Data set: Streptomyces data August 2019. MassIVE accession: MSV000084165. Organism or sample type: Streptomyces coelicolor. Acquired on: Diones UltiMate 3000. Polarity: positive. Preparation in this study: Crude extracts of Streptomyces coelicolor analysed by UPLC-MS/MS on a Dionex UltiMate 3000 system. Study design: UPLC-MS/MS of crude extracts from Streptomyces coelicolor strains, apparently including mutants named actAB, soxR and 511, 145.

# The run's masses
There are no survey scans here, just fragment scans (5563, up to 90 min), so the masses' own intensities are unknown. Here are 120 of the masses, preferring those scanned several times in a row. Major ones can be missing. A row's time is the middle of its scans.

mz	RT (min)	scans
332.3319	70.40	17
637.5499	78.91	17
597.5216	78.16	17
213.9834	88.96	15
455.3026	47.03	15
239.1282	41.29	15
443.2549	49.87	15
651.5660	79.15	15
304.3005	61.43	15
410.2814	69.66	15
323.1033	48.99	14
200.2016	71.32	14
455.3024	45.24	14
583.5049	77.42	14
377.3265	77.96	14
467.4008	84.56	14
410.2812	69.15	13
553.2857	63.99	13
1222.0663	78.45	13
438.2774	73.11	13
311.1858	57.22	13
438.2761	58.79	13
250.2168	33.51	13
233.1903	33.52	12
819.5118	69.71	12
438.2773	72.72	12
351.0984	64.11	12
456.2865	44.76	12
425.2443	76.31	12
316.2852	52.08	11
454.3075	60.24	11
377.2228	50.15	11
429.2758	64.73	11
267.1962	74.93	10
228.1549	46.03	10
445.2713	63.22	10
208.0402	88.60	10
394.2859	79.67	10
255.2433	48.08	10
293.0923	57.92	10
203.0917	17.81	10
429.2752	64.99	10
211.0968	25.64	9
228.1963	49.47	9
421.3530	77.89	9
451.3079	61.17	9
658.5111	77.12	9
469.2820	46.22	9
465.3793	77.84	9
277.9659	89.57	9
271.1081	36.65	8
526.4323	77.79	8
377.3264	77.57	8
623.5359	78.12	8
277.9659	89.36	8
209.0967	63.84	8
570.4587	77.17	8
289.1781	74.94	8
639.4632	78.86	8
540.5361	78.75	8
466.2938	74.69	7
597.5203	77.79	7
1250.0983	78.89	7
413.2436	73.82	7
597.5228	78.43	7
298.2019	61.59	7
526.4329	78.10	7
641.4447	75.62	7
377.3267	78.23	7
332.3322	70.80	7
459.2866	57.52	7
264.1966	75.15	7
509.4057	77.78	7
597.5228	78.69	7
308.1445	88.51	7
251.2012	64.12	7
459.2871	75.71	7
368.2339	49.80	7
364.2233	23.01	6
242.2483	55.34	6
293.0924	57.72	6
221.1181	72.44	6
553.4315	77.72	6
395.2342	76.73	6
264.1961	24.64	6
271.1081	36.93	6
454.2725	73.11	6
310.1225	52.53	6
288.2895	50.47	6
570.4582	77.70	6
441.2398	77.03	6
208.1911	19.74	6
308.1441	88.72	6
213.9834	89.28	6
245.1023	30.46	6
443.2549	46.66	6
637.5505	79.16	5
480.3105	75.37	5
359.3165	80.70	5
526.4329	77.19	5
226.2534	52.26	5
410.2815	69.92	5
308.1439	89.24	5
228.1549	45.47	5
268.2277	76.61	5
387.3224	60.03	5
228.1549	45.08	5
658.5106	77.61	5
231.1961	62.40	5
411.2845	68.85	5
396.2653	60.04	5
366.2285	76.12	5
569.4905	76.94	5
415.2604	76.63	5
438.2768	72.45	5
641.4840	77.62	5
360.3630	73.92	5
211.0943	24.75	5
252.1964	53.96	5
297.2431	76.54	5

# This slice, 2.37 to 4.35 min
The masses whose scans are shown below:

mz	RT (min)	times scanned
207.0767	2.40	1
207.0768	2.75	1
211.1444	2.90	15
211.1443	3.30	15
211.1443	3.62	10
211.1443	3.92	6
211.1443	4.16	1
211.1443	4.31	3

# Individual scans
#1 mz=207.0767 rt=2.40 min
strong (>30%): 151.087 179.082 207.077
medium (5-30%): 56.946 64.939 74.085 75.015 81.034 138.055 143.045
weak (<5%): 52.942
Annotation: Best ion formula, uncertain: C10H11N2O3+. Confidence 0.53.
Peaks: m/z 207.077 precursor | m/z 179.082 C9H11N2O2+ | m/z 151.087 C8H11N2O+ | m/z 143.045 C5H7N2O3+ | m/z 138.055 C7H8NO2+ | m/z 81.034 C5H5O+

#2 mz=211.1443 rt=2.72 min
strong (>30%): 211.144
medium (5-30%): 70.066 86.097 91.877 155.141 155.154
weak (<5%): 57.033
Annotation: [M+H]+ of C11H18N2O2; a weak lead is Cyclo(proline-leucine), CC(C)CC1NC(=O)C2CCCN2C1=O or something close to it. Confidence 0.53. Class: Carboxylic acids and derivatives.
Structure candidates for C11H18N2O2 [M+H]+, most likely first: Cyclo(proline-leucine), CC(C)CC1NC(=O)C2CCCN2C1=O: 49% | CCCCC1NC(=O)C2CCCN2C1=O: 9% | something else: 42%
Peaks: m/z 211.144 precursor | m/z 155.154 C9H19N2+ | m/z 86.097 C5H12N+ | m/z 70.066 C4H8N+ | m/z 57.033 C3H5O+

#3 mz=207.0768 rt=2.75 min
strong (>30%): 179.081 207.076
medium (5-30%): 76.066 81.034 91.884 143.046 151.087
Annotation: Best ion formula, uncertain: C10H11N2O3+. Confidence 0.53.
Peaks: m/z 207.076 precursor | m/z 179.081 C9H11N2O2+ | m/z 151.087 C8H11N2O+ | m/z 143.046 C5H7N2O3+ | m/z 81.034 C5H5O+

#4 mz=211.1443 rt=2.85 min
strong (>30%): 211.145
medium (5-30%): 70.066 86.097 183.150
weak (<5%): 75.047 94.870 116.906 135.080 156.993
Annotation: [M+H]+ of C11H18N2O2; a weak lead is Cyclo(proline-leucine), CC(C)CC1NC(=O)C2CCCN2C1=O or something close to it. Confidence 0.56. Class: Carboxylic acids and derivatives.
Peaks: m/z 211.145 precursor | m/z 183.150 C10H19N2O+ | m/z 135.080 C9H11O+ | m/z 86.097 C5H12N+ | m/z 70.066 C4H8N+

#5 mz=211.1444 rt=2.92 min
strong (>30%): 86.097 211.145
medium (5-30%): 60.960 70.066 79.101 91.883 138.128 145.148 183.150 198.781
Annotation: C11H19N2O2+; most likely C11H18N2O2 as [M+H]+. No structure assigned. Confidence 0.96. Class: Carboxylic acids and derivatives.
Structure candidates for C11H18N2O2 [M+H]+, most likely first: Cyclo(proline-leucine), CC(C)CC1NC(=O)C2CCCN2C1=O: 50% | something else: 50%
Peaks: m/z 211.145 precursor | m/z 183.150 C10H19N2O+ | m/z 138.128 C9H16N+ | m/z 86.097 C5H12N+ | m/z 70.066 C4H8N+

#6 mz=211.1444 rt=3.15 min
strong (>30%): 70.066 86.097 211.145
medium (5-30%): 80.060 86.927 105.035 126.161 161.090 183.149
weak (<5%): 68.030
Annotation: [M+H]+ of C11H18N2O2; a weak lead is Cyclo(proline-leucine), CC(C)CC1NC(=O)C2CCCN2C1=O or something close to it. Confidence 0.56.
Peaks: m/z 211.145 precursor | m/z 183.149 C10H19N2O+ | m/z 86.097 C5H12N+ | m/z 70.066 C4H8N+

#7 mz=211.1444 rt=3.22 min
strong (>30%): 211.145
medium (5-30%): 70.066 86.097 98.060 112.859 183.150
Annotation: C11H19N2O2+; most likely C11H18N2O2 as [M+H]+. No structure assigned. Confidence 0.88.
Structure candidates, most likely first: Cyclo(proline-leucine), CC(C)CC1NC(=O)C2CCCN2C1=O as [M+H]+: 41% | Pro-ile, CCC(C)C(NC(=O)C1CCCN1)C(=O)O as [M+H-H2O]+: 4% | something else: 55%
Peaks: m/z 211.145 precursor | m/z 183.150 C10H19N2O+ | m/z 98.060 C5H8NO+ | m/z 86.097 C5H12N+ | m/z 70.066 C4H8N+

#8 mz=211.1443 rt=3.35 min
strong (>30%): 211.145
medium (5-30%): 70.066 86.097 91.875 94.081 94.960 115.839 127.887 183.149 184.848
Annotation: [M+H]+ of C11H18N2O2; a weak lead is Cyclo(proline-leucine), CC(C)CC1NC(=O)C2CCCN2C1=O or something close to it. Confidence 0.53. Class: Carboxylic acids and derivatives.
Structure candidates for C11H18N2O2 [M+H]+, most likely first: Cyclo(proline-leucine), CC(C)CC1NC(=O)C2CCCN2C1=O: 49% | something else: 51%
Peaks: m/z 211.145 precursor | m/z 183.149 C10H19N2O+ | m/z 86.097 C5H12N+ | m/z 70.066 C4H8N+

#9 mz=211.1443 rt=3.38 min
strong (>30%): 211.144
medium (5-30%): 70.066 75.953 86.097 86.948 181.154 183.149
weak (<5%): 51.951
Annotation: [M+H]+ of C11H18N2O2; a weak lead is Cyclo(proline-leucine), CC(C)CC1NC(=O)C2CCCN2C1=O or something close to it. Confidence 0.56. Class: Carboxylic acids and derivatives.
Peaks: m/z 211.144 precursor | m/z 183.149 C10H19N2O+ | m/z 86.097 C5H12N+ | m/z 70.066 C4H8N+

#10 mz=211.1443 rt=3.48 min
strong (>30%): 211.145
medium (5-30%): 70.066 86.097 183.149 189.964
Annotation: [M+H]+ of C11H18N2O2; a weak lead is Cyclo(proline-leucine), CC(C)CC1NC(=O)C2CCCN2C1=O or something close to it. Confidence 0.52.
Structure candidates for C11H18N2O2 [M+H]+, most likely first: Cyclo(proline-leucine), CC(C)CC1NC(=O)C2CCCN2C1=O: 48% | something else: 52%
Peaks: m/z 211.145 precursor | m/z 183.149 C10H19N2O+ | m/z 86.097 C5H12N+ | m/z 70.066 C4H8N+

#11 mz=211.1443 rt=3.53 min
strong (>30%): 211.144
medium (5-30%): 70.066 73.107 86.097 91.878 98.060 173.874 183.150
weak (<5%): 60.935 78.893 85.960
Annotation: C11H19N2O2+; most likely C11H18N2O2 as [M+H]+. No structure assigned. Confidence 0.75. Class: Carboxylic acids and derivatives.
Structure candidates for C11H18N2O2 [M+H]+, most likely first: Cyclo(proline-leucine), CC(C)CC1NC(=O)C2CCCN2C1=O: 30% | something else: 70%
Peaks: m/z 211.144 precursor | m/z 183.150 C10H19N2O+ | m/z 98.060 C5H8NO+ | m/z 86.097 C5H12N+ | m/z 70.066 C4H8N+

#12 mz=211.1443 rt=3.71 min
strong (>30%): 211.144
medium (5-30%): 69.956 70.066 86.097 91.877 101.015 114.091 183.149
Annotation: [M+H]+ of C11H18N2O2; a weak lead is Cyclo(proline-leucine), CC(C)CC1NC(=O)C2CCCN2C1=O or something close to it. Confidence 0.56. Class: Carboxylic acids and derivatives.
Peaks: m/z 211.144 precursor | m/z 183.149 C10H19N2O+ | m/z 114.091 C6H12NO+ | m/z 86.097 C5H12N+ | m/z 70.066 C4H8N+

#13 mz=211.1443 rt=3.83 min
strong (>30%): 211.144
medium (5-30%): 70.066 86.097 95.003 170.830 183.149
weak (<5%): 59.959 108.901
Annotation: [M+H]+ of C11H18N2O2; a weak lead is Cyclo(proline-leucine), CC(C)CC1NC(=O)C2CCCN2C1=O or something close to it. Confidence 0.56. Class: Carboxylic acids and derivatives.
Peaks: m/z 211.144 precursor | m/z 183.149 C10H19N2O+ | m/z 86.097 C5H12N+ | m/z 70.066 C4H8N+

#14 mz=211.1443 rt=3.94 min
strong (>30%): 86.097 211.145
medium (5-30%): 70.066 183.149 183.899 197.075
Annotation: [M+H]+ of C11H18N2O2; a weak lead is Cyclo(proline-leucine), CC(C)CC1NC(=O)C2CCCN2C1=O or something close to it. Confidence 0.52. Class: Carboxylic acids and derivatives.
Structure candidates for C11H18N2O2 [M+H]+, most likely first: Cyclo(proline-leucine), CC(C)CC1NC(=O)C2CCCN2C1=O: 48% | something else: 52%
Peaks: m/z 211.145 precursor | m/z 183.149 C10H19N2O+ | m/z 86.097 C5H12N+ | m/z 70.066 C4H8N+

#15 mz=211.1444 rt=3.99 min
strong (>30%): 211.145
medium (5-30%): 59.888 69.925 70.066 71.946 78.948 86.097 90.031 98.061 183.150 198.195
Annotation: C11H19N2O2+; most likely C11H18N2O2 as [M+H]+. No structure assigned. Confidence 0.87. Class: Carboxylic acids and derivatives.
Structure candidates for C11H18N2O2 [M+H]+, most likely first: Cyclo(proline-leucine), CC(C)CC1NC(=O)C2CCCN2C1=O: 47% | something else: 53%
Peaks: m/z 211.145 precursor | m/z 183.150 C10H19N2O+ | m/z 98.061 C5H8NO+ | m/z 86.097 C5H12N+ | m/z 70.066 C4H8N+

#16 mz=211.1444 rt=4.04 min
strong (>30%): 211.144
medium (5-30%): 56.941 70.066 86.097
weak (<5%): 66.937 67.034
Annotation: [M+H]+ of C11H18N2O2; a weak lead is Cyclo(proline-leucine), CC(C)CC1NC(=O)C2CCCN2C1=O or something close to it. Confidence 0.61. Class: Carboxylic acids and derivatives.
Structure candidates for C11H18N2O2 [M+H]+, most likely first: Cyclo(proline-leucine), CC(C)CC1NC(=O)C2CCCN2C1=O: 48% | CCCCC1NC(=O)C2CCCN2C1=O: 5% | something else: 47%
Peaks: m/z 211.144 precursor | m/z 86.097 C5H12N+ | m/z 70.066 C4H8N+

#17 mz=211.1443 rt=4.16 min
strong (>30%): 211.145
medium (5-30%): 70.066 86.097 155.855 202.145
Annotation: [M+H]+ of C11H18N2O2; a weak lead is Cyclo(proline-leucine), CC(C)CC1NC(=O)C2CCCN2C1=O or something close to it. Confidence 0.61.
Structure candidates for C11H18N2O2 [M+H]+, most likely first: Cyclo(proline-leucine), CC(C)CC1NC(=O)C2CCCN2C1=O: 48% | CCCCC1NC(=O)C2CCCN2C1=O: 7% | something else: 45%
Peaks: m/z 211.145 precursor | m/z 86.097 C5H12N+ | m/z 70.066 C4H8N+

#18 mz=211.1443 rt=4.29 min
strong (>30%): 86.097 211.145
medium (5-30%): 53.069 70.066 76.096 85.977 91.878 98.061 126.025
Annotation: C11H19N2O2+; most likely C11H18N2O2 as [M+H]+. No structure assigned. Confidence 0.95. Class: Carboxylic acids and derivatives.
Structure candidates for C11H18N2O2 [M+H]+, most likely first: Cyclo(proline-leucine), CC(C)CC1NC(=O)C2CCCN2C1=O: 47% | CCCCC1NC(=O)C2CCCN2C1=O: 4% | something else: 49%
Peaks: m/z 211.145 precursor | m/z 98.061 C5H8NO+ | m/z 86.097 C5H12N+ | m/z 70.066 C4H8N+

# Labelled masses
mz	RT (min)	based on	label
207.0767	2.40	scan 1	tentatively C10H11N2O3+
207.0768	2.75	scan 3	tentatively C10H11N2O3+
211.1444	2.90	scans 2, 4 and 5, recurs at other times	tentatively Cyclo(proline-leucine) or an isomer, C11H18N2O2 [M+H]+ (perhaps background, or a peak's tail)
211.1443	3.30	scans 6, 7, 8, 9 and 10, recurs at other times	tentatively Cyclo(proline-leucine) or an isomer, C11H18N2O2 [M+H]+ (perhaps background, or a peak's tail)
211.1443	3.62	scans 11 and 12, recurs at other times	tentatively Cyclo(proline-leucine) or an isomer, C11H18N2O2 [M+H]+ (perhaps background, or a peak's tail)
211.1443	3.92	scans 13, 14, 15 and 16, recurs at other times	tentatively Cyclo(proline-leucine) or an isomer, C11H18N2O2 [M+H]+ (perhaps background, or a peak's tail)
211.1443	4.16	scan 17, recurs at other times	tentatively Cyclo(proline-leucine) or an isomer, C11H18N2O2 [M+H]+ (perhaps background, or a peak's tail)
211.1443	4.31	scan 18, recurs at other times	probably C11H18N2O2 [M+H]+ (perhaps background, or a peak's tail)